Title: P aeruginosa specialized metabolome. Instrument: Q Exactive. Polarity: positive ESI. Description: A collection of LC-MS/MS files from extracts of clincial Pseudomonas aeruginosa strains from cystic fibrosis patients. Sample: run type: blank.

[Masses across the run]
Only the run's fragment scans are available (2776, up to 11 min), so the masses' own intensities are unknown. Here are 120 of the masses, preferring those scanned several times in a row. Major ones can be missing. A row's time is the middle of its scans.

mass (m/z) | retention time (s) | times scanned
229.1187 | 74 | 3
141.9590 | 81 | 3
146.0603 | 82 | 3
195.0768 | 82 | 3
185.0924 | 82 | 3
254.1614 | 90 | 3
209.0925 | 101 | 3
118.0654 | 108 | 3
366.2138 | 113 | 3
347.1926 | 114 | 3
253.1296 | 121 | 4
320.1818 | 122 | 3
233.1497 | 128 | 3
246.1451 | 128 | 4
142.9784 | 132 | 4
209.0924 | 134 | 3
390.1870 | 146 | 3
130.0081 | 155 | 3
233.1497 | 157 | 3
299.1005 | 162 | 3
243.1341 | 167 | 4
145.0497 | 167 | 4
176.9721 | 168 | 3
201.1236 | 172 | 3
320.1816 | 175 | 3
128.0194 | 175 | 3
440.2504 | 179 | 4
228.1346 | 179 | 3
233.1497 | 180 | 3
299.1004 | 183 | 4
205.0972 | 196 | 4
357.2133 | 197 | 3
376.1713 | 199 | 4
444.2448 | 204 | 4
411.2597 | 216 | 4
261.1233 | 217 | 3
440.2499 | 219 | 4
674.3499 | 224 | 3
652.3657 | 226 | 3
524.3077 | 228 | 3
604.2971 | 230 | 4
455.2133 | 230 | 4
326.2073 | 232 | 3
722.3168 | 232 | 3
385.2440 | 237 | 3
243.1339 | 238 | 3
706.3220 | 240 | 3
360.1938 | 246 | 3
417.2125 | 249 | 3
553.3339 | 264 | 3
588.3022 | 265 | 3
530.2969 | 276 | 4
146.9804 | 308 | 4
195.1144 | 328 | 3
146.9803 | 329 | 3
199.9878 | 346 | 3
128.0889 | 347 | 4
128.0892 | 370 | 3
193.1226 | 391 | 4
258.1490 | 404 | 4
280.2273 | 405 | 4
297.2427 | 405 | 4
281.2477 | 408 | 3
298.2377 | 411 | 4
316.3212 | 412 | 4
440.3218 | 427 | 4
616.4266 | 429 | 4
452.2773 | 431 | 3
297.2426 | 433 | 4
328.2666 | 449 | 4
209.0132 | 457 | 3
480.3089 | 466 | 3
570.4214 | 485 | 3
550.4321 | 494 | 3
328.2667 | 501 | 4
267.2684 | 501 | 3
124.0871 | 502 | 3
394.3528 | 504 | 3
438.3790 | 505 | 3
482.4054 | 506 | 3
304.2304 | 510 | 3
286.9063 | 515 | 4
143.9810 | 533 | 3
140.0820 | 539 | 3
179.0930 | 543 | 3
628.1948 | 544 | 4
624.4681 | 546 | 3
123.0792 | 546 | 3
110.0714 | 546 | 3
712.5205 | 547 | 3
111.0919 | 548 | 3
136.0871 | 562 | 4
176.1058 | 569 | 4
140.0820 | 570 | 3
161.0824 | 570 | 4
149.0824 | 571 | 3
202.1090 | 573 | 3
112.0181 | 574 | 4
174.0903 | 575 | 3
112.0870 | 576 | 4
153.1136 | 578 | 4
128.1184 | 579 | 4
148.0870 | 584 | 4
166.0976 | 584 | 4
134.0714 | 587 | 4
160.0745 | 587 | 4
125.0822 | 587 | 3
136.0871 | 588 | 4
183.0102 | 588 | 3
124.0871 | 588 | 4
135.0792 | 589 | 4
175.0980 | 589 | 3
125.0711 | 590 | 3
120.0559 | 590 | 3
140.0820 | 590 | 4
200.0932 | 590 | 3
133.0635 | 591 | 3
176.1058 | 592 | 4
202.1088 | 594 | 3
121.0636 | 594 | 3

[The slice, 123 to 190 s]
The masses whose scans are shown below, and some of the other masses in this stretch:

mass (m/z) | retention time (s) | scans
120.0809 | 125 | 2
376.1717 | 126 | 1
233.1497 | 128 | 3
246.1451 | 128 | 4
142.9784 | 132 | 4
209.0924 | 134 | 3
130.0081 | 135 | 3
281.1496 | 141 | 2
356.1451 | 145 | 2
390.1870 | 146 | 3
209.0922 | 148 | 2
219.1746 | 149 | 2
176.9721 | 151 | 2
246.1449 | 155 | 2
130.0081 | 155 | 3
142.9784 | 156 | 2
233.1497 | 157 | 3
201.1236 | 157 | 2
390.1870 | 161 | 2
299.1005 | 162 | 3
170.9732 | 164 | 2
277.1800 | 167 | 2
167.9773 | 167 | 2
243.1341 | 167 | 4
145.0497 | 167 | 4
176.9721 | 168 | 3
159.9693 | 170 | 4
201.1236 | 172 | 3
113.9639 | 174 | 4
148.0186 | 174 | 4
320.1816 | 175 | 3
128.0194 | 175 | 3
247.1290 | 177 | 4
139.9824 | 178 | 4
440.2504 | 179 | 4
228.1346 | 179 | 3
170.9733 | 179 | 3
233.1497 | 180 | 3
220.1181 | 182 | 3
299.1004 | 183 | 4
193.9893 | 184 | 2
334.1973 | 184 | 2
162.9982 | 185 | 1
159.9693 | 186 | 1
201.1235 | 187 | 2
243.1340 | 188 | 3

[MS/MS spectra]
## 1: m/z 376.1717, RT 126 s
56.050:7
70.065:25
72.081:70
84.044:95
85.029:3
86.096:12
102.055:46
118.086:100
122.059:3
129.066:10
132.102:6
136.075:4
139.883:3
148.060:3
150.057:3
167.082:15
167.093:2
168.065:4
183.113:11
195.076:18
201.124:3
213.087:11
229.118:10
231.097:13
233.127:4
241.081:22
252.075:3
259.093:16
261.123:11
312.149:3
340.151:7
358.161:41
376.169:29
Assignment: Tentatively Glu-Glu-Val, CC(C)C(NC(=O)C(CCC(=O)O)NC(=O)C(N)CCC(=O)O)C(=O)O or a related isomer (C15H25N3O8, [M+H]+). Confidence 0.58. Class: Polypeptides.
Peaks: 56.050 = C3H6N+ | 70.065 = C4H8N+ | 72.081 = C4H10N+ | 84.044 = C4H6NO+ | 86.096 = C5H12N+ | 102.055 = C4H8NO2+ | 118.086 = C5H12NO2+ | 129.066 = C5H9N2O2+ | 132.102 = C6H14NO2+ | 167.082 = C8H11N2O2+ | 183.113 = C9H15N2O2+ (loss of C6H11NO6) | 195.076 = C9H11N2O3+ (loss of C6H15NO5) | 213.087 = C9H13N2O4+ (loss of C6H13NO4) | 229.118 = C10H17N2O4+ (loss of C5H9NO4) | 231.097 = C9H15N2O5+ (loss of C6H11NO3) | 241.081 = C10H13N2O5+ (loss of C5H13NO3) | 259.093 = C10H15N2O6+ (loss of C5H11NO2) | 261.123 = C14H17N2O3+ | 340.151 = C15H22N3O6+ (loss of 2 H2O) | 358.161 = C15H24N3O7+ (loss of H2O) | 376.169 = C15H26N3O8+ precursor

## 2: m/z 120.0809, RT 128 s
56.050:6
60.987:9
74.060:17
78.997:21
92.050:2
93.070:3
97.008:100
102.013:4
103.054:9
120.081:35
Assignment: Ion formula probably C8H10N+.

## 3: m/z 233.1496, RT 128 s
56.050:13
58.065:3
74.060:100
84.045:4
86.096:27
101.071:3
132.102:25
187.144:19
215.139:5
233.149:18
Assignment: Likely formula C10H20N2O4 ([M+H]+, ion C10H21N2O4+). Confidence 0.99. Class: Carboxylic acids and derivatives.
Peaks: 56.050 = C3H6N+ (loss of C7H15NO4) | 74.060 = C3H8NO+ (loss of C7H13NO3) | 84.045 = C4H6NO+ (loss of C6H15NO3) | 86.096 = C5H12N+ (loss of C5H9NO4) | 132.102 = C6H14NO2+ (loss of C4H7NO2) | 187.144 = C9H19N2O2+ (loss of CH2O2) | 215.139 = C10H19N2O3+ (loss of H2O) | 233.149 = C10H21N2O4+ precursor

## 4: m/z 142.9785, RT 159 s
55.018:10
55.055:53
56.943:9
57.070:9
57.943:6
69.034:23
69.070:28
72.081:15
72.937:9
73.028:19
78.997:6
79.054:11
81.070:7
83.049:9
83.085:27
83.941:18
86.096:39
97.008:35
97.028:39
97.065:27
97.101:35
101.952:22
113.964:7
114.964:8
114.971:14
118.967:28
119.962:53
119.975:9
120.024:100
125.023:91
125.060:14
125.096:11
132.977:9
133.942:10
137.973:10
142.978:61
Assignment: Fragments with one fitting formula: 55.018 C3H3O+. No confident formula. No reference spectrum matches.

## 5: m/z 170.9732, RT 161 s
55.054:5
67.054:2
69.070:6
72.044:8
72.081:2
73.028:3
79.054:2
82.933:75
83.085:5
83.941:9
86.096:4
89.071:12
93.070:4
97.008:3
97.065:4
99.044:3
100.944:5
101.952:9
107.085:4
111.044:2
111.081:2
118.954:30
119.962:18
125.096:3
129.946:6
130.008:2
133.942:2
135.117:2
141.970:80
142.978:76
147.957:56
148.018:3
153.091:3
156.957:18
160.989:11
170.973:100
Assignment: Likely chromium adduct ion: CrC3H4N4Na+. Confidence 0.66.

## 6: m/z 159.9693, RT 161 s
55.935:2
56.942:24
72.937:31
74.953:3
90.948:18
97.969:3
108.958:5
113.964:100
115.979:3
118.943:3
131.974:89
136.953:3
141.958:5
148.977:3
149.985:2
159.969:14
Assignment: Likely inorganic or metal-containing ion. Confidence 0.80.

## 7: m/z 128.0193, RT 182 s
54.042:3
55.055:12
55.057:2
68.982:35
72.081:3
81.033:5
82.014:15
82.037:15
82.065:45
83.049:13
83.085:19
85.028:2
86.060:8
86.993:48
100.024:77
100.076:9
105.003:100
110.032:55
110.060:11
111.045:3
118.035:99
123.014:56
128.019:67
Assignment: Likely magnesium adduct ion: MgC3H6NO3+. Confidence 0.67.

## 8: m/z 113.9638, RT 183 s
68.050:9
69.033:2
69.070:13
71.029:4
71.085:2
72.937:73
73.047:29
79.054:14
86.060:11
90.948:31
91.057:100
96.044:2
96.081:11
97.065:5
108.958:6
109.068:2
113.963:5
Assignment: No confident formula. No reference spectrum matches.

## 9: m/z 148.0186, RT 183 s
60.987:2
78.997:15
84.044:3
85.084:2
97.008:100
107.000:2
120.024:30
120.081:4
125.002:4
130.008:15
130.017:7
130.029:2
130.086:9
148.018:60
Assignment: Losses from the precursor: H2O to 130.008, CO to 120.024. No confident formula. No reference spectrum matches.

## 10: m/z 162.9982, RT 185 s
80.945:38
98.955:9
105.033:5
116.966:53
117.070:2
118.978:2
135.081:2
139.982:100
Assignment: Likely inorganic or metal-containing ion. Confidence 0.80.

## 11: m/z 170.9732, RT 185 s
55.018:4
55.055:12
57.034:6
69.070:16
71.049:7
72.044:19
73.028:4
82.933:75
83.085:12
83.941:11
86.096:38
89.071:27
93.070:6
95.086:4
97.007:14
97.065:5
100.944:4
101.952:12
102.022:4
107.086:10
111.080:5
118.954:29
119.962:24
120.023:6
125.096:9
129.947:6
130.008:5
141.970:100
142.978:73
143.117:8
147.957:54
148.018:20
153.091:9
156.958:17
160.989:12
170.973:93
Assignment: Likely chromium adduct ion: CrC3H4N4Na+. Confidence 0.66.

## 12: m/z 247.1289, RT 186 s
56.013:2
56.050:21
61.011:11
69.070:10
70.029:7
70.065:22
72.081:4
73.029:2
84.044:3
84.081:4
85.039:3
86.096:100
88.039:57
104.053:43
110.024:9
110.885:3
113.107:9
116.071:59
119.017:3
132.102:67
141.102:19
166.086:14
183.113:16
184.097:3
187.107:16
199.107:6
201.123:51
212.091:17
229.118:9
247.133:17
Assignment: Tentatively Asp-Ile, CCC(C)C(NC(=O)C(N)CC(=O)O)C(=O)O or a related isomer (C10H18N2O5, [M+H]+). Confidence 0.63. Class: Carboxylic acids and derivatives.
Peaks: 56.050 = C3H6N+ (loss of C7H13NO5) | 69.070 = C5H9+ (loss of C5H10N2O5) | 70.029 = C3H4NO+ (loss of C7H15NO4) | 70.065 = C4H8N+ (loss of C6H11NO5) | 84.081 = C5H10N+ (loss of C5H9NO5) | 86.096 = C5H12N+ (loss of C5H7NO5) | 88.039 = C3H6NO2+ (loss of C7H13NO3) | 110.024 = C5H4NO2+ | 113.107 = C6H13N2+ (loss of C4H6O5) | 116.071 = C5H10NO2+ (loss of C5H9NO3) | 132.102 = C6H14NO2+ (loss of C4H5NO3) | 141.102 = C7H13N2O+ (loss of C3H6O4) | 166.086 = C9H12NO2+ | 183.113 = C9H15N2O2+ (loss of CH2O2 + H2O) | 187.107 = C8H15N2O3+ (loss of C2H4O2) | 199.107 = C9H15N2O3+ (loss of CH4O2) | 201.123 = C9H17N2O3+ (loss of CH2O2) | 212.091 = C10H14NO4+ (loss of H2O + NH3) | 229.118 = C10H17N2O4+ (loss of H2O)

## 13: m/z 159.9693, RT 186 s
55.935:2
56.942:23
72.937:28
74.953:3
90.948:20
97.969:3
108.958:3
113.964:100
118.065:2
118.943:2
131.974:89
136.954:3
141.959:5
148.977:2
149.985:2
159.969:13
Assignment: Likely inorganic or metal-containing ion. Confidence 0.80.

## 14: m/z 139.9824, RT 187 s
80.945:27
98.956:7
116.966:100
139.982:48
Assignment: Likely inorganic or metal-containing ion. Confidence 0.80.

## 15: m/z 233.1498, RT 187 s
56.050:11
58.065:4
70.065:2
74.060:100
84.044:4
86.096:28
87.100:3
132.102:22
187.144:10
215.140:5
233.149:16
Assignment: Likely formula C10H20N2O4 ([M+H]+, ion C10H21N2O4+). Confidence 0.99. Class: Carboxylic acids and derivatives.
Peaks: 56.050 = C3H6N+ (loss of C7H15NO4) | 74.060 = C3H8NO+ (loss of C7H13NO3) | 86.096 = C5H12N+ (loss of C5H9NO4) | 132.102 = C6H14NO2+ (loss of C4H7NO2) | 187.144 = C9H19N2O2+ (loss of CH2O2) | 215.140 = C10H19N2O3+ (loss of H2O) | 233.149 = C10H21N2O4+ precursor

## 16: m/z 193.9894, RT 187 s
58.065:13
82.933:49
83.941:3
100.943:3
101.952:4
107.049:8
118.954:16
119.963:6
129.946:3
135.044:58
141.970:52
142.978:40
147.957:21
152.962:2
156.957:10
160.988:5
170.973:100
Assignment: Likely inorganic or metal-containing ion. Confidence 0.80.

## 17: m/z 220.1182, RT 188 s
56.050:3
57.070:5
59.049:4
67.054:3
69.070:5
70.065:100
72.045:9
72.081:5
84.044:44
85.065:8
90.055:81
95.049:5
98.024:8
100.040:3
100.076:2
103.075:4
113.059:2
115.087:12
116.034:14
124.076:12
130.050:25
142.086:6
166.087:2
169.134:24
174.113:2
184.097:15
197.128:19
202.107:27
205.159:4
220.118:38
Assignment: Likely pantothenic acid, CC(C)(CO)C(O)C(=O)NCCC(=O)O (C9H17NO5, [M+H]+). Confidence 0.80.
Candidates for C9H17NO5 [M+H]+, with the chance of each: pantothenic acid, CC(C)(CO)C(O)C(=O)NCCC(=O)O, p=80% | 3-[(2,4-dihydroxy-4-methylpentanoyl)amino]propanoic acid, CC(C)(O)CC(O)C(=O)NCCC(=O)O, p=6% | other, p=14%
Peaks: 57.070 = C4H9+ (loss of C5H9NO5) | 69.070 = C5H9+ (loss of C4H9NO5) | 70.065 = C4H8N+ (loss of C5H10O5) | 72.045 = C3H6NO+ (loss of C6H12O4) | 72.081 = C4H10N+ (loss of C5H8O5) | 84.044 = C4H6NO+ (loss of C5H12O4) | 85.065 = C5H9O+ (loss of C4H9NO4) | 90.055 = C3H8NO2+ (loss of C6H10O3) | 95.049 = C6H7O+ | 98.024 = C4H4NO2+ | 116.034 = C4H6NO3+ from *C(=O)NCCC(=O)O | 124.076 = C7H10NO+ | 130.050 = C5H8NO3+ (loss of C4H10O2) | 142.086 = C7H12NO2+ (loss of C2H6O3) | 184.097 = C9H14NO3+ (loss of 2 H2O) | 202.107 = C9H16NO4+ (loss of H2O) | 220.118 = C9H18NO5+ precursor

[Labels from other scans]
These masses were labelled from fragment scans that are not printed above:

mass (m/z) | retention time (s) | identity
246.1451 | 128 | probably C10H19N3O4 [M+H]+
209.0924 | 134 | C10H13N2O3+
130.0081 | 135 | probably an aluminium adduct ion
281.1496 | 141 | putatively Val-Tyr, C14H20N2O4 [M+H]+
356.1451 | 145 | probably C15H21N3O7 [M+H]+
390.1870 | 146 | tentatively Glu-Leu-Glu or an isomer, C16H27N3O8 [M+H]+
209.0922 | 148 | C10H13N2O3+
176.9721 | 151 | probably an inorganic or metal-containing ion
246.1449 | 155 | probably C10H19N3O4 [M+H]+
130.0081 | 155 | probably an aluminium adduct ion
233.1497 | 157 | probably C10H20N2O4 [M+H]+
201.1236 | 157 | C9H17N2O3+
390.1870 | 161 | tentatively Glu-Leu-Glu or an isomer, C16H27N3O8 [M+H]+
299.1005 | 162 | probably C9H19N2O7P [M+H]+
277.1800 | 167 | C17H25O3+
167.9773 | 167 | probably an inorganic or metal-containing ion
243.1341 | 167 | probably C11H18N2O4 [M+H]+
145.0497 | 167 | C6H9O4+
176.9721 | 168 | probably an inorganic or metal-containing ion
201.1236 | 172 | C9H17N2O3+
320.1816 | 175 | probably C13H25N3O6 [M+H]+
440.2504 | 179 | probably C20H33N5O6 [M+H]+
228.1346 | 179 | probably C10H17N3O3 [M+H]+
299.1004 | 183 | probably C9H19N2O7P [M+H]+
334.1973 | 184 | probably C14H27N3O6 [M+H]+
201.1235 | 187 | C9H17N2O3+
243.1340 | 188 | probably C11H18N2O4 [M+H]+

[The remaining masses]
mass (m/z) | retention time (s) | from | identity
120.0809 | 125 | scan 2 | tentatively C8H10N+
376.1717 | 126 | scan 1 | tentatively Glu-Glu-Val or an isomer, C15H25N3O8 [M+H]+
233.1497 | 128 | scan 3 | probably C10H20N2O4 [M+H]+
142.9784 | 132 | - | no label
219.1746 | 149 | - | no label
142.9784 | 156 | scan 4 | no label
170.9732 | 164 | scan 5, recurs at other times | probably a chromium adduct ion (perhaps background, or a peak's tail)
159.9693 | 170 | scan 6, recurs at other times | probably an inorganic or metal-containing ion (perhaps background, or a peak's tail)
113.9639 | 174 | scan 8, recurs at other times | no label (perhaps background, or a peak's tail)
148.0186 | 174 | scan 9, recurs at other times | no label (perhaps background, or a peak's tail)
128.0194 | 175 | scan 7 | probably a magnesium adduct ion
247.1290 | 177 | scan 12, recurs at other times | tentatively Asp-Ile or an isomer, C10H18N2O5 [M+H]+ (perhaps background, or a peak's tail)
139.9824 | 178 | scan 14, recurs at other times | probably an inorganic or metal-containing ion (perhaps background, or a peak's tail)
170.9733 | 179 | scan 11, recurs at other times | probably a chromium adduct ion (perhaps background, or a peak's tail)
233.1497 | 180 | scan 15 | probably C10H20N2O4 [M+H]+
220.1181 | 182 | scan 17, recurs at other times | likely pantothenic acid, C9H17NO5 [M+H]+ (perhaps background, or a peak's tail)
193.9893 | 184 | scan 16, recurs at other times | probably an inorganic or metal-containing ion (perhaps background, or a peak's tail)
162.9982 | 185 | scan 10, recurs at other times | probably an inorganic or metal-containing ion (perhaps background, or a peak's tail)
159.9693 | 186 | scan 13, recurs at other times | probably an inorganic or metal-containing ion (perhaps background, or a peak's tail)